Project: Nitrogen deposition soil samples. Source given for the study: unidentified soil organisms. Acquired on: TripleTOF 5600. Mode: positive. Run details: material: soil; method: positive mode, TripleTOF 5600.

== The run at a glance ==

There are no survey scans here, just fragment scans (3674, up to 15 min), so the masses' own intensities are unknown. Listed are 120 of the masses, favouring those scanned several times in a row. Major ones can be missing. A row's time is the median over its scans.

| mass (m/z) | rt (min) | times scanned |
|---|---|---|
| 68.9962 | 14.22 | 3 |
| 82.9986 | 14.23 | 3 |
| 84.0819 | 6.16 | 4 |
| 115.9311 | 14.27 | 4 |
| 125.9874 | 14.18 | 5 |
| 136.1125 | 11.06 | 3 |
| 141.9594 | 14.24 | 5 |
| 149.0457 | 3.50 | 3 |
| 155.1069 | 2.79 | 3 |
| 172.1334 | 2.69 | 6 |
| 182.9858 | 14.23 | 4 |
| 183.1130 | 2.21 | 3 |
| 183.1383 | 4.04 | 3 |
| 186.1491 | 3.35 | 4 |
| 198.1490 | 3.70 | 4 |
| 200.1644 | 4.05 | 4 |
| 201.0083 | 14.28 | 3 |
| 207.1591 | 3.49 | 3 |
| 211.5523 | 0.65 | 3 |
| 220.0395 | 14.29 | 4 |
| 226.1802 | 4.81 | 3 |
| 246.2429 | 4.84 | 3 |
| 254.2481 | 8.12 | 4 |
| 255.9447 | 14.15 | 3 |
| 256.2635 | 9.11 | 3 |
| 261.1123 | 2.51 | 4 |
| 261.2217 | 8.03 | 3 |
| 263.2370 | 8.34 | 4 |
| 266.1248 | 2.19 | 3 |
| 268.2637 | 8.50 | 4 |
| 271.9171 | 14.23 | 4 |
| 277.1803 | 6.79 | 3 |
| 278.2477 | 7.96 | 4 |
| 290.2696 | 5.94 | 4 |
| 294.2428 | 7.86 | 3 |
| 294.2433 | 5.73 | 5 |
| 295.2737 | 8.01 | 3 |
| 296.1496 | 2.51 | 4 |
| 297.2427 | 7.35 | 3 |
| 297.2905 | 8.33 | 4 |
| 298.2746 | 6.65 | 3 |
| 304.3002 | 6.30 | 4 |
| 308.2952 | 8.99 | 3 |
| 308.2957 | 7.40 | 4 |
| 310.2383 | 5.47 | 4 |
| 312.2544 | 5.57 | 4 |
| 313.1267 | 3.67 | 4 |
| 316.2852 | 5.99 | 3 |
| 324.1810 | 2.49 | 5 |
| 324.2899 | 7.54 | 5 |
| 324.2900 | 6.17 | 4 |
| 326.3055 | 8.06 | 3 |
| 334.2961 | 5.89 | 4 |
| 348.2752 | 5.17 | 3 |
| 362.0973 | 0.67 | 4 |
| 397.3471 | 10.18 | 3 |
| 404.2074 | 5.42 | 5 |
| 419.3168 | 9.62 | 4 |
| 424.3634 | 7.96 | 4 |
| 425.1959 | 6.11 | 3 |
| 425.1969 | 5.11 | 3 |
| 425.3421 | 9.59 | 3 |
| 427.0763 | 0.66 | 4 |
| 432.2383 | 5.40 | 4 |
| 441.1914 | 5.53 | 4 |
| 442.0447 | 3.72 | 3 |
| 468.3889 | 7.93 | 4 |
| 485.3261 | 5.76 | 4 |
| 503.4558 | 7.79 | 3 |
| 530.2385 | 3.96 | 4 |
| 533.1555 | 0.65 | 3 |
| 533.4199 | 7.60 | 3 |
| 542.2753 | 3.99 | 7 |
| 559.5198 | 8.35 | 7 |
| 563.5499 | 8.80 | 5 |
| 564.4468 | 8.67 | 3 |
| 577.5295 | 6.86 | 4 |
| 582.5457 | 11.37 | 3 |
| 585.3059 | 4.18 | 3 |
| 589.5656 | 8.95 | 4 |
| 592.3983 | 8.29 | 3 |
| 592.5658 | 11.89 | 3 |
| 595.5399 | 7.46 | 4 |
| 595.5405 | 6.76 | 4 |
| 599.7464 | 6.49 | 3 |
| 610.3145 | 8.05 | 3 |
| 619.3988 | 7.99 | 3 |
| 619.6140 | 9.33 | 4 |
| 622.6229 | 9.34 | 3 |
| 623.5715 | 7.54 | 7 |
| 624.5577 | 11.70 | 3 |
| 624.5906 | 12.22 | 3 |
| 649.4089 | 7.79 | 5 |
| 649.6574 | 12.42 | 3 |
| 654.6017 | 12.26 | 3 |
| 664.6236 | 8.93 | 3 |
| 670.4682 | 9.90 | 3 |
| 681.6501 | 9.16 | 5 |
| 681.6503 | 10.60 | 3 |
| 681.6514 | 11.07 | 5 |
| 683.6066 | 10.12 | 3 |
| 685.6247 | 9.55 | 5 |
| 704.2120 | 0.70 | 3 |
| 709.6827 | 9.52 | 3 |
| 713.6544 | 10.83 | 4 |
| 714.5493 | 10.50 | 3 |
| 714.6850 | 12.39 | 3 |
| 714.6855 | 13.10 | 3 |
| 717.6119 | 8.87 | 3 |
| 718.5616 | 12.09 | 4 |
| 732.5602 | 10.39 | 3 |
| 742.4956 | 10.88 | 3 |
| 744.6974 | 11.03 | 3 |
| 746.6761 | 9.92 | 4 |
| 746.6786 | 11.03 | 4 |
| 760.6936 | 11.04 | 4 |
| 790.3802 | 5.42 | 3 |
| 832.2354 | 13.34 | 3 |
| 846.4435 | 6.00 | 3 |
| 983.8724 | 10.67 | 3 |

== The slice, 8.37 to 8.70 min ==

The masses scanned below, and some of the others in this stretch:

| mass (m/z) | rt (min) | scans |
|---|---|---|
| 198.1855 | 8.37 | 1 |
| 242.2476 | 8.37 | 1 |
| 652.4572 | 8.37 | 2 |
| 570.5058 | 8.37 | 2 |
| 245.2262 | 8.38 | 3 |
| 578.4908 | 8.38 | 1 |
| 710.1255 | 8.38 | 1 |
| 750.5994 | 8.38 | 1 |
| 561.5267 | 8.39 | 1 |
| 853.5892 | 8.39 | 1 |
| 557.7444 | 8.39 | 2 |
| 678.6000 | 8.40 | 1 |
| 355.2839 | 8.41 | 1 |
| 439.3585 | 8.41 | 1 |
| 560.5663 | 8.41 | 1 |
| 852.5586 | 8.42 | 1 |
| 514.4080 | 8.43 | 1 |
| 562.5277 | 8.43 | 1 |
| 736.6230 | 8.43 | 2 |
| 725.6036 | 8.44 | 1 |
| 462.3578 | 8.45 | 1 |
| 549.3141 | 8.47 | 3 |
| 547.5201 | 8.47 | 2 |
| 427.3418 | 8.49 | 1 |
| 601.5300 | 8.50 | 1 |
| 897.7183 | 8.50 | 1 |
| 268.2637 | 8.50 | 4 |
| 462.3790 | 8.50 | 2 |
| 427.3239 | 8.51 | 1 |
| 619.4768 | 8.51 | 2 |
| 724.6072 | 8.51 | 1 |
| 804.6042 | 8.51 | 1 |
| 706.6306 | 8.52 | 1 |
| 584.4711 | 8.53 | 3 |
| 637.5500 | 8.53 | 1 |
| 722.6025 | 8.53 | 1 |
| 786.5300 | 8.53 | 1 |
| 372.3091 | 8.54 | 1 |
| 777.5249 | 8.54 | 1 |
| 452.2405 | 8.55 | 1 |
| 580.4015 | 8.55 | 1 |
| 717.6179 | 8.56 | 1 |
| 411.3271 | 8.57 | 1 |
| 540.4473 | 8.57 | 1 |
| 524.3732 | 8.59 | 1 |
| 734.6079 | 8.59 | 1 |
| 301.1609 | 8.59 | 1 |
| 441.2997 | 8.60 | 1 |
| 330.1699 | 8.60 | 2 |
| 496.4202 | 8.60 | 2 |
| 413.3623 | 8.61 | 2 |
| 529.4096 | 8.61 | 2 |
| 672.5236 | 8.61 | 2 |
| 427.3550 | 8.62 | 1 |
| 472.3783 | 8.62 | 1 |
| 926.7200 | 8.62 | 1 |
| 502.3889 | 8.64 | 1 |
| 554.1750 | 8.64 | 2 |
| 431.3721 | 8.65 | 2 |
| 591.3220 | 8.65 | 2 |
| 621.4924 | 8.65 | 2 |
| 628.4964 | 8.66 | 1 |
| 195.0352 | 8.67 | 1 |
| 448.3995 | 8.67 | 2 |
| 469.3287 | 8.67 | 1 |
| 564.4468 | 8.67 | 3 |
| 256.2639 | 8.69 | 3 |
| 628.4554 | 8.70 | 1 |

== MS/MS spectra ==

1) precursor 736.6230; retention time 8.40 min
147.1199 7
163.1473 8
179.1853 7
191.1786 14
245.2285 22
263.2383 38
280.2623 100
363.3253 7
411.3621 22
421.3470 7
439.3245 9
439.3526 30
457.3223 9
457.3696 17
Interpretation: Unassigned.

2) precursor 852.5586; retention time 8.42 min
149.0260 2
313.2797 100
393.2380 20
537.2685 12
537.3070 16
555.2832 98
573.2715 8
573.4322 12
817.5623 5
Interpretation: Best ion formula, uncertain: C43H83NO13P+. Confidence 0.63.
Peak formulas, by exact mass: 573.2715 = C24H46O13P+; 537.3070 = C22H50O12P+; 537.2685 = C21H46O13P+

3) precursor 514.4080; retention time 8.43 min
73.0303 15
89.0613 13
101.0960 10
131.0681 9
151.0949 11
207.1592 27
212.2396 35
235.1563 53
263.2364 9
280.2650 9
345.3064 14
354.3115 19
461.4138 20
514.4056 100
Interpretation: By mass alone: 89.0613 C4H9O2+.

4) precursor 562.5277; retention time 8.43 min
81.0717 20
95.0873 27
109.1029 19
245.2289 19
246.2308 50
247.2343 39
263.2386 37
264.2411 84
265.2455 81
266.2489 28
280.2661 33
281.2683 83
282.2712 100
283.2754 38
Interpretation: By mass alone: 109.1029 C8H13+, 95.0873 C7H11+.

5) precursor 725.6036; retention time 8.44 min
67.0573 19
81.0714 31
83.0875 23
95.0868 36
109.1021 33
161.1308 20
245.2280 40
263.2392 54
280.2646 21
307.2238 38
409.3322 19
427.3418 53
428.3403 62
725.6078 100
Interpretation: By mass alone: 109.1021 C8H13+, 95.0868 C7H11+, 81.0714 C6H9+. Tentative formulas, best first: C42H81N2O7+ 0.18.

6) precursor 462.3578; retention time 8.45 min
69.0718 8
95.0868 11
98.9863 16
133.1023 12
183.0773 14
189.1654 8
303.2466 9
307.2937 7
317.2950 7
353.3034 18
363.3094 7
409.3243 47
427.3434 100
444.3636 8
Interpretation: Best ion formula, uncertain: C28H48NO4+. Confidence 0.60.
Peak formulas, by exact mass: 353.3034 = C22H41O3+; 189.1654 = C14H21+; 133.1023 = C10H13+; 95.0868 = C7H11+

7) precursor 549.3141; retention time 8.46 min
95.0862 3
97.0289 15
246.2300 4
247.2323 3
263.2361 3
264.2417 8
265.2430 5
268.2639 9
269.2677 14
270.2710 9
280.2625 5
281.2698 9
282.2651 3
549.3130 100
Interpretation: By mass alone: 95.0862 C7H11+.

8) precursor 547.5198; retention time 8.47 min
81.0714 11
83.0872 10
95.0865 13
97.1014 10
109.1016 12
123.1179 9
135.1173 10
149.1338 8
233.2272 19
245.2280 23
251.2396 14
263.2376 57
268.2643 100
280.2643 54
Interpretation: Tentative formulas, best first: C35H67N2O2+ 0.57. If C35H67N2O2+: fragments: 280.2643 C18H34NO+, 268.2643 C17H34NO+, 263.2376 C18H31O+, 251.2396 C17H31O+, 245.2280 C18H29+, 233.2272 C17H29+, 149.1338 C11H17+, 135.1173 C10H15+, 123.1179 C9H15+, 109.1016 C8H13+, 97.1014 C7H13+, 95.0865 C7H11+, 83.0872 C6H11+, 81.0714 C6H9+.

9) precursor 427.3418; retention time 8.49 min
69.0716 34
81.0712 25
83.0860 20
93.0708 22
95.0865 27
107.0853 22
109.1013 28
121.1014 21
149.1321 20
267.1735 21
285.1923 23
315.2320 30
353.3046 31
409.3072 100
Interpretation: By mass alone: 95.0865 C7H11+, 93.0708 C7H9+, 83.0860 C6H11+, 81.0712 C6H9+, 69.0716 C5H9+.

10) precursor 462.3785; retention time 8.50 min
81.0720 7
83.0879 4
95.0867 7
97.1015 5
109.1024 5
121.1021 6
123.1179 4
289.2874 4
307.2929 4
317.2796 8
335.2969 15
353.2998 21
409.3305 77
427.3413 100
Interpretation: Probably MG 22:1;O2, C25H48O6, as [M+NH4]+. Confidence 0.75.
Peak formulas, by exact mass: 427.3413 = C25H47O5+ (loss of H2O + NH3); 409.3305 = C25H45O4+ (loss of 2 H2O + NH3); 335.2969 = C22H39O2+; 121.1021 = C9H13+; 109.1024 = C8H13+; 97.1015 = C7H13+; 95.0867 = C7H11+

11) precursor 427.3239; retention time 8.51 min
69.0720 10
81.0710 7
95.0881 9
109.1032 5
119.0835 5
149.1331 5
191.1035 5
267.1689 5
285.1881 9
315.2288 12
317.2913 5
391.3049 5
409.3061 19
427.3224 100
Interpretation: Best ion formula, uncertain: C28H43O3+. A better scan would help confirm this.

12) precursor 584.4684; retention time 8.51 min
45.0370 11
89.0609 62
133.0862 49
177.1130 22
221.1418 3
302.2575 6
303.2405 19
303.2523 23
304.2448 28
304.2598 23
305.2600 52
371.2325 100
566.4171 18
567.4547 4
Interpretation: Best ion formula, uncertain: C30H66NO9+.

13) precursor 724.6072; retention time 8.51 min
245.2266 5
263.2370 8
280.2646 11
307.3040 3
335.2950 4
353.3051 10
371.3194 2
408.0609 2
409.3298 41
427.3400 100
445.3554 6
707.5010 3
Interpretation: Tentative formulas, best first: C43H82NO7+ 0.41.

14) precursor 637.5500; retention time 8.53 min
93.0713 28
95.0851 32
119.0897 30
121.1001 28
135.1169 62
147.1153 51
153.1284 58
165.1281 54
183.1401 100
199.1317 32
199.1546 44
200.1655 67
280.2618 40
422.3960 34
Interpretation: By mass alone: 93.0713 C7H9+.

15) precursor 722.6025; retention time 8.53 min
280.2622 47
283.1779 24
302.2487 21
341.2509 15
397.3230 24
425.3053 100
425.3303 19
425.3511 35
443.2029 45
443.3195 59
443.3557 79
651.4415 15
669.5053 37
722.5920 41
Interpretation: No confident match or formula.

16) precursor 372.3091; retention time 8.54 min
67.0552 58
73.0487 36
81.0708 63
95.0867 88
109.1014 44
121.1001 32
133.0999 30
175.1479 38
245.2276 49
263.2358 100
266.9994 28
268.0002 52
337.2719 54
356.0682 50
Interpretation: C21H38O4, [M+NH4]+: MG 18:2 or an isomer (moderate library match). (monoacylglycerol).
Peak formulas, by exact mass: 337.2719 = C21H37O3+ (loss of H2O + NH3); 263.2358 = C18H31O+; 245.2276 = C18H29+; 175.1479 = C13H19+; 121.1001 = C9H13+; 109.1014 = C8H13+; 95.0867 = C7H11+; 81.0708 = C6H9+

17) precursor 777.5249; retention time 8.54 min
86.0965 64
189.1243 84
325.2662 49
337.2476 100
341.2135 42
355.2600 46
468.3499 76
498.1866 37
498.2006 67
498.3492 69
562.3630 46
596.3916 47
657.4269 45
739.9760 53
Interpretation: By mass alone: 86.0965 C5H12N+.

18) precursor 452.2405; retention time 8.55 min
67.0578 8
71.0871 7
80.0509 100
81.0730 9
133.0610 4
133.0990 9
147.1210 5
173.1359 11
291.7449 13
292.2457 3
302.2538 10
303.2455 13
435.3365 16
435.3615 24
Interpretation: By mass alone: 80.0509 C5H6N+, 71.0871 C5H11+.

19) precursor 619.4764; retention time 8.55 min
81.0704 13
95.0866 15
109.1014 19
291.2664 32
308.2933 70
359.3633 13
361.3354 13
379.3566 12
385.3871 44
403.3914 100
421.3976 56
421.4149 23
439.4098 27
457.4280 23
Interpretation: The ion is C34H67O9+. A better scan would help confirm this.

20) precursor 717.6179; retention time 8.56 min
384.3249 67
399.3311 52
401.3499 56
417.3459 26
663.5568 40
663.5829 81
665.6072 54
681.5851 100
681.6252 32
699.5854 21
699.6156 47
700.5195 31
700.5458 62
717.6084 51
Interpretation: Losses from the precursor: 3 H2O to 663.5829.

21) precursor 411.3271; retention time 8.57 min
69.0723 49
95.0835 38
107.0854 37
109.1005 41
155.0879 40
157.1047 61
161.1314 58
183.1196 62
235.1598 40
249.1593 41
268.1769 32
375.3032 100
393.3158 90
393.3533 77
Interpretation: Losses from the precursor: H2O to 393.3158.

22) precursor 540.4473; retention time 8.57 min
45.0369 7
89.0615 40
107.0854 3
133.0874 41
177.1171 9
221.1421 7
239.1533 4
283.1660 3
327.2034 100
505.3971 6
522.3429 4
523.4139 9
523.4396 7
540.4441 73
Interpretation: Tentatively CCCCCCCCCCCCCCOCCOCCOCCOCCOCCOCCOCCO or a related isomer (C28H58O8, [M+NH4]+). Confidence 0.58. Likely class: Organooxygen compounds.
Peak formulas, by exact mass: 540.4441 = precursor; 327.2034 = C14H31O8+

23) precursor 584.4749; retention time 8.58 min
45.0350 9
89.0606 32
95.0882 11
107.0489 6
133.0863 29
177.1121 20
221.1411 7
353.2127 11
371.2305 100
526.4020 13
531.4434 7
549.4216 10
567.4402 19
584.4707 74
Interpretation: Ion C30H66NO9+, likely [M+NH4]+ of C30H62O9; structure open. Confidence 0.78.
Possible structures for C30H62O9 [M+NH4]+ (probability): CCCCCCCCCCCCCCOCCOCCOCCOCCOCCOCCOCCOCCO 43%; CCCCCCCCCCCCC(C)OCCOCCOCCOCCOCCOCCOCCOCCO (in silico) 5%; none of these 52%
Peak formulas, by exact mass: 584.4707 = precursor; 371.2305 = C16H35O9+; 177.1121 = C8H17O4+; 133.0863 = C6H13O3+; 107.0489 = C7H7O+; 89.0606 = C4H9O2+; 45.0350 = C2H5O+

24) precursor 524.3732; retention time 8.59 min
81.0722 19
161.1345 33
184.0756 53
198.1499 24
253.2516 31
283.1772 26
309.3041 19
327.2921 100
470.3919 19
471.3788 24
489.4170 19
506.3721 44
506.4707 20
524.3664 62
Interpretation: No annotation.

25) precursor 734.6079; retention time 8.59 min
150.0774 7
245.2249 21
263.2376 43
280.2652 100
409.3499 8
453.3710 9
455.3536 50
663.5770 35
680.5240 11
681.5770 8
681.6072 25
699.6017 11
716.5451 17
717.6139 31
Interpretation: Tentative formulas, best first: C48H80NO4+ 0.31.

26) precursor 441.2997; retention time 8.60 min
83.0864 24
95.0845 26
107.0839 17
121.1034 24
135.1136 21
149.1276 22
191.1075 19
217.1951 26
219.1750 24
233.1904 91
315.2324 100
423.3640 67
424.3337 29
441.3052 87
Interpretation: By mass alone: 149.1276 C6H17N2O2+, 83.0864 C6H11+.

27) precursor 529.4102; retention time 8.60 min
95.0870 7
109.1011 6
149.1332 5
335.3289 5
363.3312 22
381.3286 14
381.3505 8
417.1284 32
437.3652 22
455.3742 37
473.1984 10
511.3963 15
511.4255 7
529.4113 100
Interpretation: Best ion formula, uncertain: C30H57O7+. Confidence 0.71.
Peak formulas, by exact mass: 529.4113 = precursor; 511.3963 = C30H55O6+ (loss of H2O); 455.3742 = C27H51O5+ (loss of C3H6O2); 437.3652 = C27H49O4+ (loss of C3H8O3); 381.3505 = C28H45+; 335.3289 = C23H43O+; 149.1332 = C11H17+; 109.1011 = C8H13+; 95.0870 = C7H11+

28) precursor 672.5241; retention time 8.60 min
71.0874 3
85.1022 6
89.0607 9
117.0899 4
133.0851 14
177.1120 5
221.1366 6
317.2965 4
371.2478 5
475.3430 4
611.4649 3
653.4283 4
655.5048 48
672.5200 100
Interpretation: By mass alone: 89.0607 C4H9O2+, 85.1022 C6H13+.

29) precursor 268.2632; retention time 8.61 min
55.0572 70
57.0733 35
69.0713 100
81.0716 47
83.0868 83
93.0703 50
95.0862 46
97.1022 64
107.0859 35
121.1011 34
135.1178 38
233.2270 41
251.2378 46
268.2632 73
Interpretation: The ion is C17H34NO+. Confidence 1.00.
Peak formulas, by exact mass: 268.2632 = precursor; 251.2378 = C17H31O+ (loss of NH3); 233.2270 = C17H29+ (loss of H2O + NH3); 135.1178 = C10H15+; 121.1011 = C9H13+; 107.0859 = C8H11+; 97.1022 = C7H13+; 95.0862 = C7H11+; 93.0703 = C7H9+; 83.0868 = C6H11+; 81.0716 = C6H9+; 69.0713 = C5H9+

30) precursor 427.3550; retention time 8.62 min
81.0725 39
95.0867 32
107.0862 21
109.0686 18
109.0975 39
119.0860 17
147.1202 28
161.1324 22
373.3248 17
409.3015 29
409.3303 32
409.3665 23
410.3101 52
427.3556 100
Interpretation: Losses from the precursor: 3 H2O to 373.3248. By mass alone: 119.0860 C9H11+, 107.0862 C8H11+, 95.0867 C7H11+.

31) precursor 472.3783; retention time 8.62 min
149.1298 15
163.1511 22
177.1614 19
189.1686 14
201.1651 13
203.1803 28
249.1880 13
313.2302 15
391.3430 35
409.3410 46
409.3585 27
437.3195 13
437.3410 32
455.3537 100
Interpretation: The ion is C30H50NO3+. Confidence 0.91.
Peak formulas, by exact mass: 455.3537 = C30H47O3+ (loss of NH3); 437.3410 = C30H45O2+ (loss of H2O + NH3); 249.1880 = C16H25O2+; 203.1803 = C15H23+; 201.1651 = C15H21+

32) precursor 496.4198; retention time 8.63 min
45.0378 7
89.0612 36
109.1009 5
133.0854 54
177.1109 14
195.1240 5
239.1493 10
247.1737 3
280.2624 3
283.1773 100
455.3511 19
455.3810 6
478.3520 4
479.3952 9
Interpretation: Ion C26H58NO7+, likely [M+NH4]+ of C26H54O7; structure open. Confidence 0.87.
Peak formulas, by exact mass: 479.3952 = C26H55O7+ (loss of NH3); 283.1773 = C12H27O7+; 239.1493 = C10H23O6+; 195.1240 = C8H19O5+; 109.1009 = C8H13+

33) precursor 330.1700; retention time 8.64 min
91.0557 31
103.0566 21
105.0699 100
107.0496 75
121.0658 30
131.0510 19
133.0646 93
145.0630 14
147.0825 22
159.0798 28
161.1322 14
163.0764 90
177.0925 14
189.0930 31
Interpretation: Tentatively c1cc(OCC2CO2)ccc1Cc1ccc(OCC2CO2)cc1 or a related isomer (C19H20O4, [M+NH4]+). Confidence 0.55. Likely class: Benzene and substituted derivatives.
Possible structures for C19H20O4 [M+NH4]+ (probability): c1cc(OCC2CO2)ccc1Cc1ccc(OCC2CO2)cc1 30%; c1ccc(OCC2CO2)c(Cc2ccccc2OCC2CO2)c1 12%; c1ccc(OCC2CO2)c(Cc2ccc(OCC3CO3)cc2)c1 7%; none of these 51%
Peak formulas, by exact mass: 189.0930 = C12H13O2+; 177.0925 = C11H13O2+; 163.0764 = C10H11O2+; 161.1322 = C12H17+; 159.0798 = C11H11O+; 133.0646 = C9H9O+; 131.0510 = C9H7O+; 121.0658 = C8H9O+; 107.0496 = C7H7O+; 105.0699 = C8H9+; 91.0557 = C7H7+

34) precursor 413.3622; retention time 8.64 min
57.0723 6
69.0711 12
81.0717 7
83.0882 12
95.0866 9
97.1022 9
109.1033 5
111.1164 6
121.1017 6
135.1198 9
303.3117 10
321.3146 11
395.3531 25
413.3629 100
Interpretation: The ion is C25H49O4+. Confidence 1.00.
Peak formulas, by exact mass: 413.3629 = precursor; 395.3531 = C25H47O3+ (loss of H2O); 321.3146 = C22H41O+ (loss of C3H8O3); 121.1017 = C9H13+; 111.1164 = C8H15+; 97.1022 = C7H13+; 95.0866 = C7H11+; 69.0711 = C5H9+

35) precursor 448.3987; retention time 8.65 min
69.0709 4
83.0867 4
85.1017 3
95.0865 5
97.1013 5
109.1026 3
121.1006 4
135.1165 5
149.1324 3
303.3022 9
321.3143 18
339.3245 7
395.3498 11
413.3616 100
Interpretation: Tentatively the lipid MG 22:0;O (C25H50O5, [M+NH4]+). Confidence 0.67.
Peak formulas, by exact mass: 413.3616 = C25H49O4+ (loss of H2O + NH3); 395.3498 = C25H47O3+ (loss of 2 H2O + NH3); 339.3245 = C22H43O2+; 321.3143 = C22H41O+; 135.1165 = C10H15+; 97.1013 = C7H13+; 95.0865 = C7H11+; 83.0867 = C6H11+; 69.0709 = C5H9+

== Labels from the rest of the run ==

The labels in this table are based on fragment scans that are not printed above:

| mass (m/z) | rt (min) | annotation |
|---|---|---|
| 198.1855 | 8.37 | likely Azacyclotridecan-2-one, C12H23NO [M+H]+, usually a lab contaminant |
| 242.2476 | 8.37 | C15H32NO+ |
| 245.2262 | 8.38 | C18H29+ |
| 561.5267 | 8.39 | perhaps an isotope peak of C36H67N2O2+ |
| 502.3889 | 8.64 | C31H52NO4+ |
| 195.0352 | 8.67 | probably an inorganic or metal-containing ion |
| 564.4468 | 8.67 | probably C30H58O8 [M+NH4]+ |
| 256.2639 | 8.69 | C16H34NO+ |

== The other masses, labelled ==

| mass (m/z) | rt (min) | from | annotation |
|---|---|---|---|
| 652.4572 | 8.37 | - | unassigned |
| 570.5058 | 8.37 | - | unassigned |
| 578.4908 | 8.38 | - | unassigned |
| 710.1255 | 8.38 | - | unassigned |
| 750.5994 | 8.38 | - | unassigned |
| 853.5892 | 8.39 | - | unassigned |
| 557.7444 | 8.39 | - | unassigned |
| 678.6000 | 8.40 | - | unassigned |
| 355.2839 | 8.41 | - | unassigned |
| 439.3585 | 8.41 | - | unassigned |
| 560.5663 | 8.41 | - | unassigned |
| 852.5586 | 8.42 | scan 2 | tentatively C43H83NO13P+ |
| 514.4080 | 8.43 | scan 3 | unassigned |
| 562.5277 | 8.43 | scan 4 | unassigned |
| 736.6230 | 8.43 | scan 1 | unassigned |
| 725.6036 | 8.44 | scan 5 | unassigned |
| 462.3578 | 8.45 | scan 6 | tentatively C28H48NO4+ |
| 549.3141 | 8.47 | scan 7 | unassigned |
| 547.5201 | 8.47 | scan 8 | unassigned |
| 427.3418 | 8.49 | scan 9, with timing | probably [M+H-H2O]+ of the molecule that gives 462.3790 (likely MG 22:1;O2) |
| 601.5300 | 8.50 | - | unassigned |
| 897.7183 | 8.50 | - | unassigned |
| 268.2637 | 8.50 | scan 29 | C17H34NO+ |
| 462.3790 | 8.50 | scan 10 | likely MG 22:1;O2, C25H48O6 [M+NH4]+ |
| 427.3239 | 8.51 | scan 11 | tentatively C28H43O3+ |
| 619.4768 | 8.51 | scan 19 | probably C34H67O9+ |
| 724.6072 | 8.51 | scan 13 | unassigned |
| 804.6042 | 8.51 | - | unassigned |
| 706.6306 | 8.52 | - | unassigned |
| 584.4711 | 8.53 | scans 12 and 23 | probably C30H62O9 [M+NH4]+ |
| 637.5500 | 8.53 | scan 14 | unassigned |
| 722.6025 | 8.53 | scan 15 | unassigned |
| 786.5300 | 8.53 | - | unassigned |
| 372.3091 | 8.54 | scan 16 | tentatively MG 18:2 or an isomer, C21H38O4 [M+NH4]+ |
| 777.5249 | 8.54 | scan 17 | unassigned |
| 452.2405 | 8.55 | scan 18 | unassigned |
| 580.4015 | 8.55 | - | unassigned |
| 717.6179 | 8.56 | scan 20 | unassigned |
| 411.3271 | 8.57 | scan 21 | unassigned |
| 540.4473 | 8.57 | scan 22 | tentatively CCCCCCCCCCCCCCOCCOCCOCCOCCOCCOCCOCCO or an isomer, C28H58O8 [M+NH4]+, usually a lab contaminant |
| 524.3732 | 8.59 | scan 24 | unassigned |
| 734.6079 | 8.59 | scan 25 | unassigned |
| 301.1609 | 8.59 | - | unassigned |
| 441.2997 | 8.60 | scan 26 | unassigned |
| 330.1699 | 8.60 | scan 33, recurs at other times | tentatively c1cc(OCC2CO2)ccc1Cc1ccc(OCC2CO2)cc1 or an isomer, C19H20O4 [M+NH4]+, usually a lab contaminant (perhaps background, or a peak's tail) |
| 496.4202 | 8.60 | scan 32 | probably C26H54O7 [M+NH4]+ |
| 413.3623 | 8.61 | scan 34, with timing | probably [M+H-H2O]+ of the molecule that gives 448.3995 (tentatively MG 22:0;O) |
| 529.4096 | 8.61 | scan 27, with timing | probably [M+H-H2O]+ of the molecule that gives 564.4468 (C30H58O8) |
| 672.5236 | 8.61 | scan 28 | unassigned |
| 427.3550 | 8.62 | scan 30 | unassigned |
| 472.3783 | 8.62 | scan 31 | C30H50NO3+ |
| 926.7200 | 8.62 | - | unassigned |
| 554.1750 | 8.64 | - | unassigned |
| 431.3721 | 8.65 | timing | probably [M+H]+ of the molecule that gives 448.3995 (tentatively MG 22:0;O) |
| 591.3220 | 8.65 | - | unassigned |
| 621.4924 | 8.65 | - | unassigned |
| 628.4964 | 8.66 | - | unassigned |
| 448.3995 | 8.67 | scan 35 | tentatively MG 22:0;O, C25H50O5 [M+NH4]+ |
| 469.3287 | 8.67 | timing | probably [M+K]+ of the molecule that gives 448.3995 (tentatively MG 22:0;O) |
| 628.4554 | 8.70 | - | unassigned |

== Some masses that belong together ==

- At 8.50 min, 2 masses probably come from one molecule, likely MG 22:1;O2 (C25H48O6): 462.3790 [M+NH4]+ and 427.3418 [M+H-H2O]+.
- At 8.67 min, 4 masses probably come from one molecule, tentatively MG 22:0;O (C25H50O5): 448.3995 [M+NH4]+, 431.3721 [M+H]+, 469.3287 [M+K]+ and 413.3623 [M+H-H2O]+.
- At 8.67 min, 2 masses probably come from one molecule, C30H58O8: 564.4468 [M+NH4]+ and 529.4096 [M+H-H2O]+.